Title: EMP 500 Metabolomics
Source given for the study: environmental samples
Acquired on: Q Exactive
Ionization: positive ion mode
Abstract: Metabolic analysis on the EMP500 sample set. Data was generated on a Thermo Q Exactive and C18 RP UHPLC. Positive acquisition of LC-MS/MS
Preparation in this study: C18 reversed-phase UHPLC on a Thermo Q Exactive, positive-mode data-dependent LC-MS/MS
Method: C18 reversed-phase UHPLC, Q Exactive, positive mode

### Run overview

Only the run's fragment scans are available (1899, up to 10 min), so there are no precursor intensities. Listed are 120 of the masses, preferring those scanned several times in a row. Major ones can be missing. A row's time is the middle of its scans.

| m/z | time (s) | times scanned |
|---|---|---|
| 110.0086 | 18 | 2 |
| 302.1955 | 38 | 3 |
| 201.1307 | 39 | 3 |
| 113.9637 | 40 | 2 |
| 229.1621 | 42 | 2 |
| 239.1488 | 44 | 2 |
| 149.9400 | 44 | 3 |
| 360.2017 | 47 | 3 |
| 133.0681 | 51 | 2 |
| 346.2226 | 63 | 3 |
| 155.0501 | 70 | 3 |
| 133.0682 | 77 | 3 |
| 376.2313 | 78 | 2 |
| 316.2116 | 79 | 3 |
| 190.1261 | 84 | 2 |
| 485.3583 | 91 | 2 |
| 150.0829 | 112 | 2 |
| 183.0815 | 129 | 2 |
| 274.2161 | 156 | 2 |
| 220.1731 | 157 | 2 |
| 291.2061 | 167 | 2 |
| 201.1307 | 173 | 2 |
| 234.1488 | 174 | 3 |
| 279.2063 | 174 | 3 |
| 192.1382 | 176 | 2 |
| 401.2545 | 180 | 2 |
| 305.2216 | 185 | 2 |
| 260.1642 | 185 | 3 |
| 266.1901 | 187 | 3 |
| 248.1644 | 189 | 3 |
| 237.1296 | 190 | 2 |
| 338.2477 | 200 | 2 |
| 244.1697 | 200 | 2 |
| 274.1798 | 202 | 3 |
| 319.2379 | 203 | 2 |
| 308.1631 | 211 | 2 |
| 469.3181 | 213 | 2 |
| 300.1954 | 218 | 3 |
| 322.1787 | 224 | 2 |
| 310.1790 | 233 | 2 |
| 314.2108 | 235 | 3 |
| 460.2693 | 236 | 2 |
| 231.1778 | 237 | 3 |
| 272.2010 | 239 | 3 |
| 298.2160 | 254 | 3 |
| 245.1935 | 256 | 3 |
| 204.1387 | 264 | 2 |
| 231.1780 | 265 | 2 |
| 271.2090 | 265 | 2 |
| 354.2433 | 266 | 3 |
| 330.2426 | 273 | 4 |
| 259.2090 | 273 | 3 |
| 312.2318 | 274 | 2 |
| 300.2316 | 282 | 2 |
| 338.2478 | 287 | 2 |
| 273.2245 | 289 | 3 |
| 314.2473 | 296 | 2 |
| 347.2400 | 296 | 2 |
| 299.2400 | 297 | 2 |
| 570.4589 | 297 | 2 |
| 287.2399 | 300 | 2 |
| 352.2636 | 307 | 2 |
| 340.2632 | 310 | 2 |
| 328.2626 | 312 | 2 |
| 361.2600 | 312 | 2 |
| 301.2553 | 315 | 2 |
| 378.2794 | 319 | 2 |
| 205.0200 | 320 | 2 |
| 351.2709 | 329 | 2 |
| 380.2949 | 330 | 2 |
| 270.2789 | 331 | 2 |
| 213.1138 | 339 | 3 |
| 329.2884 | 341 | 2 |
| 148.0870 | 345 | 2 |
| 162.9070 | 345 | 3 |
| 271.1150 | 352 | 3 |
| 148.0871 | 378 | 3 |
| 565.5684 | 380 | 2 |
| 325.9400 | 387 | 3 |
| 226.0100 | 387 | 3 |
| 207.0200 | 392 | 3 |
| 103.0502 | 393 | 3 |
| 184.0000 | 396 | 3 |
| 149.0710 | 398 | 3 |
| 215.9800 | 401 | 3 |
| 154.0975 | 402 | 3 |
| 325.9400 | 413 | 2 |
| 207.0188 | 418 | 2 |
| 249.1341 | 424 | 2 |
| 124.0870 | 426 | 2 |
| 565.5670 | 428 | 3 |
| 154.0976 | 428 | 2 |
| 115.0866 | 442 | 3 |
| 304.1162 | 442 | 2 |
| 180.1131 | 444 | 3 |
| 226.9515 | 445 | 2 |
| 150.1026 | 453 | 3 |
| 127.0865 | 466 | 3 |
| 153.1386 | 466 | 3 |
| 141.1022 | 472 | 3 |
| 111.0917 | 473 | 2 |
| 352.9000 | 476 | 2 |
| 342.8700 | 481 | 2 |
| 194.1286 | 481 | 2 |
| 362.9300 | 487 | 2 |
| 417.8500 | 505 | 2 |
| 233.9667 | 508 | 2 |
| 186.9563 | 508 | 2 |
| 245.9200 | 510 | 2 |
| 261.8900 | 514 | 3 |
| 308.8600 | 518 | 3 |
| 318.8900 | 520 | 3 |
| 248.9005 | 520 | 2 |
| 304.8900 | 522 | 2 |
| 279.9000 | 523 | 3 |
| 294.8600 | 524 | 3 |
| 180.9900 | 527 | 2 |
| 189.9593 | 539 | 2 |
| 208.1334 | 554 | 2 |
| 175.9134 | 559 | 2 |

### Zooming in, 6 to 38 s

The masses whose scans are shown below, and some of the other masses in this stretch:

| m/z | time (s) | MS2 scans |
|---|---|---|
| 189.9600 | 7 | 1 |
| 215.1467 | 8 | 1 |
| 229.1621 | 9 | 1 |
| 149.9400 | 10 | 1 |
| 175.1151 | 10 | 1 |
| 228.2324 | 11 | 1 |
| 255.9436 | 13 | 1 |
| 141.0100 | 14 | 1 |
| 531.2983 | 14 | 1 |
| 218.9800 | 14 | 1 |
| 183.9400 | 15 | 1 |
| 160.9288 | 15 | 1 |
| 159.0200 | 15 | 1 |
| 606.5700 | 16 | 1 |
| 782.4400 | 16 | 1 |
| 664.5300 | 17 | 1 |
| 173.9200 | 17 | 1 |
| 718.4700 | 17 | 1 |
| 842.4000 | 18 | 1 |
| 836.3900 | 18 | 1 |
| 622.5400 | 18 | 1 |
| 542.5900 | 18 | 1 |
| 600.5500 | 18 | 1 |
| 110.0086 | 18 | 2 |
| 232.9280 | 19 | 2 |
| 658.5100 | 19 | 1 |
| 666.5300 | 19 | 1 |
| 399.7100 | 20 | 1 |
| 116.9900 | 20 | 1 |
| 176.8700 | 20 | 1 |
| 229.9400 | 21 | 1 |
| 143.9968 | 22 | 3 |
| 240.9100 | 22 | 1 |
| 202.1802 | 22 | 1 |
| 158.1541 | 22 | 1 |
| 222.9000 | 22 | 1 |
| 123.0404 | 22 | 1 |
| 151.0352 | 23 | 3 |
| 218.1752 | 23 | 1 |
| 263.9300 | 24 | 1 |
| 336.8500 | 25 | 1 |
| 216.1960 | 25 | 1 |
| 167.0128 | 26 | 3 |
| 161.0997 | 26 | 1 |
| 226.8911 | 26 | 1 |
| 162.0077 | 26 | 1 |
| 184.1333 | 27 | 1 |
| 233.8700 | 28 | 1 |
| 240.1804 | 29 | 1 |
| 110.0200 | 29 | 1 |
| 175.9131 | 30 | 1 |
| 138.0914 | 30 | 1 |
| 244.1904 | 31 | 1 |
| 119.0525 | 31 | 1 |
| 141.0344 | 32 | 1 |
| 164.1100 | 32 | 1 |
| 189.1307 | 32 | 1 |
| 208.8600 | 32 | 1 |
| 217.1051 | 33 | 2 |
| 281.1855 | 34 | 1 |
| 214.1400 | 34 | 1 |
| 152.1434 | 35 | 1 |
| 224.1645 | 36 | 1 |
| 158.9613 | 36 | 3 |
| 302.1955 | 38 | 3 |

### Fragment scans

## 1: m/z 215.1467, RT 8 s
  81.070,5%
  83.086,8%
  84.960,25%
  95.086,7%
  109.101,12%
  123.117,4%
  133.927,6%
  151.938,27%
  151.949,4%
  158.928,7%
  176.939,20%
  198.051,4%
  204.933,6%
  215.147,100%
Best ion formula, uncertain: C12H23OS+. This spectrum alone may not be enough to confirm it.

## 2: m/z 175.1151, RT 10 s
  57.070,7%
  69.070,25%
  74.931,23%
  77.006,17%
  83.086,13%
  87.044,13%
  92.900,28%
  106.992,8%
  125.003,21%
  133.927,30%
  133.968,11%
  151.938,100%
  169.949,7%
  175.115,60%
Best ion formula, uncertain: C9H19OS+. Some main peaks are unassigned, so the spectrum may be mixed.

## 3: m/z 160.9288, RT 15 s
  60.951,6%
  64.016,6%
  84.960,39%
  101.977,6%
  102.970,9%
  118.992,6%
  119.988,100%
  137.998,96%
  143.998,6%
Likely inorganic or metal-containing ion. (p = 0.80)

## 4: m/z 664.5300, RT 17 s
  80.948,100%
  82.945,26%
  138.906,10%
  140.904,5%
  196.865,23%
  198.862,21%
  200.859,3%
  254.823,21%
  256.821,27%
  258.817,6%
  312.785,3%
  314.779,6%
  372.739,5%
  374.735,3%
Likely inorganic or metal-containing ion. (p = 0.80)

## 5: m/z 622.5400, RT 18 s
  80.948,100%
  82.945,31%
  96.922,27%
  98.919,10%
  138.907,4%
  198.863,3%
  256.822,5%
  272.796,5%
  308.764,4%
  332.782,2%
Likely inorganic or metal-containing ion. (p = 0.80)

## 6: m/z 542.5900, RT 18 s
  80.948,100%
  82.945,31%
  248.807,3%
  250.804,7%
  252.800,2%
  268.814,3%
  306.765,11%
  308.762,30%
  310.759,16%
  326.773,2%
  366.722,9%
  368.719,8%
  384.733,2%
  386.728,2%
Likely inorganic or metal-containing ion. (p = 0.80)

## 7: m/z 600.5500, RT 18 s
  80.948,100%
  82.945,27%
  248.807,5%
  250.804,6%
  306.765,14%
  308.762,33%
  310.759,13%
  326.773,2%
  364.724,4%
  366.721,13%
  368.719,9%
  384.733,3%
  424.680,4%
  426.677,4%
Likely inorganic or metal-containing ion. (p = 0.80)

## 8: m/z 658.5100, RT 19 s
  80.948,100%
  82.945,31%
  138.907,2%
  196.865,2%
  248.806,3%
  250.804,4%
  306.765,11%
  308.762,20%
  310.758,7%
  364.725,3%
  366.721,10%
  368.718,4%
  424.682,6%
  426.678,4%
Likely inorganic or metal-containing ion. (p = 0.80)

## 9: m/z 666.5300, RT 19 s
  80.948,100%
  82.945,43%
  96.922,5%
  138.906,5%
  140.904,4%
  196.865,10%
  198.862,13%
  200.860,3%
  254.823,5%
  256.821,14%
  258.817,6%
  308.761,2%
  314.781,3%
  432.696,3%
Likely inorganic or metal-containing ion. (p = 0.80)

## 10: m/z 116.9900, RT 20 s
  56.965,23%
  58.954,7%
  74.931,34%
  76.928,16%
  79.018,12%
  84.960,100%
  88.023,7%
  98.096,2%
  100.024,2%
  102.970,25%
Likely inorganic or metal-containing ion. (p = 0.80)

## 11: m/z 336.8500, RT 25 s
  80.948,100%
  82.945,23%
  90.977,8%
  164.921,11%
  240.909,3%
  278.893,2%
Likely inorganic or metal-containing ion. (p = 0.80)

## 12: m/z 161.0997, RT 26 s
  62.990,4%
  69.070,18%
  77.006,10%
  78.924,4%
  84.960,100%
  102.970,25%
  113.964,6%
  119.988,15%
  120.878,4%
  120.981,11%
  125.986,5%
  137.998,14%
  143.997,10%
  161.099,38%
Likely formula C8H16OS ([M+H]+, ion C8H17OS+). Some main peaks are unassigned, so the spectrum may be mixed.

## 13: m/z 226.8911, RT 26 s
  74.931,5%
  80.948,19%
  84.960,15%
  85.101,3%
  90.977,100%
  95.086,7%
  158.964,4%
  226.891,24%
Likely inorganic or metal-containing ion. (p = 0.80)

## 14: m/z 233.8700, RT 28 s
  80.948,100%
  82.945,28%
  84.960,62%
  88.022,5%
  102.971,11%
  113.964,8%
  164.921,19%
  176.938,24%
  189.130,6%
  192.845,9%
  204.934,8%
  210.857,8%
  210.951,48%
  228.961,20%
Likely inorganic or metal-containing ion. (p = 0.80)

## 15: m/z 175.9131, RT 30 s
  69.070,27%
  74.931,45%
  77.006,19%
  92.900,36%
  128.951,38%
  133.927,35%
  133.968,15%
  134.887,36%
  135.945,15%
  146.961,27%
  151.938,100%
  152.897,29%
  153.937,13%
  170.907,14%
Likely inorganic or metal-containing ion. (p = 0.80)

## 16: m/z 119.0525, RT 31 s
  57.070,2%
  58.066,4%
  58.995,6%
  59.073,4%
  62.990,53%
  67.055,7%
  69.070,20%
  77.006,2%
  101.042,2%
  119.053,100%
Likely formula C5H10OS ([M+H]+, ion C5H11OS+). (p = 0.96).
Peak formulas, by exact mass: m/z 57.070 C4H9+ (CH2OS lost); m/z 58.995 C2H3S+ (C3H8O lost); m/z 62.990 CH3OS+ (C4H8 lost); m/z 67.055 C5H7+; m/z 69.070 C5H9+ (H2OS lost); m/z 119.053 C5H11OS+ precursor
Candidates for C5H10OS [M+H]+, with the chance of each: 41% 3-methyl-1-sulfinylbutane, CC(C)CC=S=O; 6% 1-sulfinylpentane, CCCCC=[S+][O-] (in silico); 5% 2-methyl-1-sulfinylbutane, CCC(C)C=S=O; 48% none of these

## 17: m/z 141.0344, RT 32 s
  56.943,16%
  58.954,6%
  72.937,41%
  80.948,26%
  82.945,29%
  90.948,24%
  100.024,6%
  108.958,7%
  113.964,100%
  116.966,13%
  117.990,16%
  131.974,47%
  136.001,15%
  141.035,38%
Appears at about the same time as scan 16, and together they fit one molecule, C5H10OS, as [M+H]+ there and [M+Na]+ here. That would make the ion C5H10NaOS+.

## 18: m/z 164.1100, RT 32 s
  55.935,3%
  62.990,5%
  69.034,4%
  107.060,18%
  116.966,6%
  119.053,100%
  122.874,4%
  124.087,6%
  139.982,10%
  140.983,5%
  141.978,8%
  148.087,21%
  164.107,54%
Candidate ion formulas, none certain: C7H18NOS+ 0.39. Neutral losses: C2H7N to 119.053.

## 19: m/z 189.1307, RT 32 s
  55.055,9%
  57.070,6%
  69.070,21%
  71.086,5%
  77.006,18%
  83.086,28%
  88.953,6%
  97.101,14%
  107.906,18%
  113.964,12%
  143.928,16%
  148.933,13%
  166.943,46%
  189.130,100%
Likely formula C10H20OS ([M+H]+, ion C10H21OS+).

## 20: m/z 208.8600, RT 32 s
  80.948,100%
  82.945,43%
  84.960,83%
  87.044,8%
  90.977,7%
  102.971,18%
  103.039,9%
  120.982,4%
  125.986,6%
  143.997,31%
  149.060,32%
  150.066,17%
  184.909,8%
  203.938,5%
Likely inorganic or metal-containing ion. (p = 0.80)

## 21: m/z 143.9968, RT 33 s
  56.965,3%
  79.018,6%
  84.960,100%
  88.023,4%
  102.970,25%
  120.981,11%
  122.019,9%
Likely inorganic or metal-containing ion. (p = 0.80)

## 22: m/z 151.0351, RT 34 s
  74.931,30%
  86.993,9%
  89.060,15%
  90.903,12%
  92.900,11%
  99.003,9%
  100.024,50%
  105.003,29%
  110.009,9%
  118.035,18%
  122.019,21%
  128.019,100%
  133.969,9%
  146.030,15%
Probably not a sample metabolite as such: magnesium adduct ion, MgC5H7N2O2+. (p = 0.69)

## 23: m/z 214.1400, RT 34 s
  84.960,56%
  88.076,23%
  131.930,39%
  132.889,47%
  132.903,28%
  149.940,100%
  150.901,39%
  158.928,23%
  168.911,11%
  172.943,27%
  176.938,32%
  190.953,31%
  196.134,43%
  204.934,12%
Fragments with one fitting formula: 88.076 C4H10NO+.

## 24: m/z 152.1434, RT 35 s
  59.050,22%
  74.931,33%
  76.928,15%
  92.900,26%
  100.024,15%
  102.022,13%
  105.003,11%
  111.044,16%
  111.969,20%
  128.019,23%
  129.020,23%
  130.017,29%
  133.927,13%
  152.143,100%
Best ion formula, uncertain: C10H18N+. Some main peaks are unassigned, so the spectrum may be mixed.

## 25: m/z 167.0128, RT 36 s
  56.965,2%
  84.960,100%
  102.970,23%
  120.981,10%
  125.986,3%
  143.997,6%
Likely inorganic or metal-containing ion. (p = 0.80)

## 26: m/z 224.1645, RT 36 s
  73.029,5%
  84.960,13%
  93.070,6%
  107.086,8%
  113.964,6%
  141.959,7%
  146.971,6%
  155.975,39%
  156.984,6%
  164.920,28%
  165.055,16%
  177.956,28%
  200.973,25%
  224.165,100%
Best ion formula, uncertain: C13H22NO2+. A better scan would help confirm this. Some main peaks are unassigned, so the spectrum may be mixed.

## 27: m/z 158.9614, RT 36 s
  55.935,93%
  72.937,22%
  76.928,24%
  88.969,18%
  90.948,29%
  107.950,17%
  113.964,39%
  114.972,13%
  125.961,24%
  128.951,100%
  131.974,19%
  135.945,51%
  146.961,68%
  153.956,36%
Likely salt cluster ion. (p = 0.80)

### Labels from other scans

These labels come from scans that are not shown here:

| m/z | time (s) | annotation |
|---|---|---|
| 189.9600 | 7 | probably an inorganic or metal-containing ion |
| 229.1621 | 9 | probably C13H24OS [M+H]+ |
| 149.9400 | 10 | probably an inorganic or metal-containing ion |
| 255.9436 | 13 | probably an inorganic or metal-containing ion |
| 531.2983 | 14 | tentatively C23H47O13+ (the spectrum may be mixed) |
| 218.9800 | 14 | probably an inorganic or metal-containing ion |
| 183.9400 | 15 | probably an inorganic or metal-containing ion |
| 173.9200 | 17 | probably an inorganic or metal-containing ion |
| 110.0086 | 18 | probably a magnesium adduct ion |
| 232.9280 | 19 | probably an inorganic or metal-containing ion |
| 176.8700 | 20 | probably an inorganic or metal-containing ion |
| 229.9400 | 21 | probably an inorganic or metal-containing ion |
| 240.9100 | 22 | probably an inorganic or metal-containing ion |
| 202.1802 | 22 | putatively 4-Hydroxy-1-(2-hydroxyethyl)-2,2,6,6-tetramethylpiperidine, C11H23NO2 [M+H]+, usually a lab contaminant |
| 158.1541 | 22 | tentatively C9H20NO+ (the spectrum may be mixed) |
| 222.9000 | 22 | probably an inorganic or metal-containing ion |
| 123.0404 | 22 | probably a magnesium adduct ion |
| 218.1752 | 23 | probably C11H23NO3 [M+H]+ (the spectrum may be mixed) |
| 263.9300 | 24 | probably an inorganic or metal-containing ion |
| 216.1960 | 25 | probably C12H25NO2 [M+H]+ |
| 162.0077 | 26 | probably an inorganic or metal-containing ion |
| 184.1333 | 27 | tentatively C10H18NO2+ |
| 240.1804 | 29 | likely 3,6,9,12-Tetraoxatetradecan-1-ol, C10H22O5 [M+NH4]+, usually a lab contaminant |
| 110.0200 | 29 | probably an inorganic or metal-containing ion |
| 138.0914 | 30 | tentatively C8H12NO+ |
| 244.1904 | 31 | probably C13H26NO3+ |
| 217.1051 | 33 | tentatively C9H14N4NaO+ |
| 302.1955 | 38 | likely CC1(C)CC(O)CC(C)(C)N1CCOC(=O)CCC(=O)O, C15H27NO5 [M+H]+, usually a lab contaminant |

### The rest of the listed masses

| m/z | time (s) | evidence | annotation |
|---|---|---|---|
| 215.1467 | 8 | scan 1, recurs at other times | tentatively C12H23OS+ (perhaps background, or a peak's tail) |
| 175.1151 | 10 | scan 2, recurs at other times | tentatively C9H19OS+ (the spectrum may be mixed) (perhaps background, or a peak's tail) |
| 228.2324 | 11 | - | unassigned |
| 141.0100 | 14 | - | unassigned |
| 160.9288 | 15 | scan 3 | probably an inorganic or metal-containing ion |
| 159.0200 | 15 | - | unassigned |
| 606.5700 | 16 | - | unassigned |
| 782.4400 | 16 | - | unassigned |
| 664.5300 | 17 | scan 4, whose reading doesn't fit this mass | unassigned |
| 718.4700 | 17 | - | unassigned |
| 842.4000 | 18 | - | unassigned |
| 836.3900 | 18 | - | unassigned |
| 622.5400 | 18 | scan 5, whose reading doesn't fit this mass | unassigned |
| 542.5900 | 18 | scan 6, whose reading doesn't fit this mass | unassigned |
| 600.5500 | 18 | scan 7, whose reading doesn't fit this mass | unassigned |
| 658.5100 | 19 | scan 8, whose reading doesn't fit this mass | unassigned |
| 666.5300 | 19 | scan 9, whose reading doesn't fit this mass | unassigned |
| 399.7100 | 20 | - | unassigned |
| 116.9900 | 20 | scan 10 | probably an inorganic or metal-containing ion |
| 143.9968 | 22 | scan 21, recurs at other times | probably an inorganic or metal-containing ion (perhaps background, or a peak's tail) |
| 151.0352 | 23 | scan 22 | probably a magnesium adduct ion |
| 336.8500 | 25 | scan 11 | probably an inorganic or metal-containing ion |
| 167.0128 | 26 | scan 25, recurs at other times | probably an inorganic or metal-containing ion (perhaps background, or a peak's tail) |
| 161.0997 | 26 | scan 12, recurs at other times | probably C8H16OS [M+H]+ (the spectrum may be mixed) (perhaps background, or a peak's tail) |
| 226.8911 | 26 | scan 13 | probably an inorganic or metal-containing ion |
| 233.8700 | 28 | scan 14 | probably an inorganic or metal-containing ion |
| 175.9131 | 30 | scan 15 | probably an inorganic or metal-containing ion |
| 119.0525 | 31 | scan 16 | probably C5H10OS [M+H]+ |
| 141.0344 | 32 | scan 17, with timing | probably [M+Na]+ of the molecule that gives 119.0525 (C5H10OS) |
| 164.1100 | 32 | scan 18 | unassigned |
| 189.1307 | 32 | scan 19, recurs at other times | probably C10H20OS [M+H]+ (perhaps background, or a peak's tail) |
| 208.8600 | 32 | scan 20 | probably an inorganic or metal-containing ion |
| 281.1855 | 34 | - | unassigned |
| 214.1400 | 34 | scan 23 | unassigned |
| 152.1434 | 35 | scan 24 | tentatively C10H18N+ (the spectrum may be mixed) |
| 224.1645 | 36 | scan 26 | tentatively C13H22NO2+ (the spectrum may be mixed) |
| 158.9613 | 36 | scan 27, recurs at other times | probably a salt cluster ion (perhaps background, or a peak's tail) |

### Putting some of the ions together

- At 31 s, 2 masses probably come from one molecule, C5H10OS: 119.0525 [M+H]+ and 141.0344 [M+Na]+.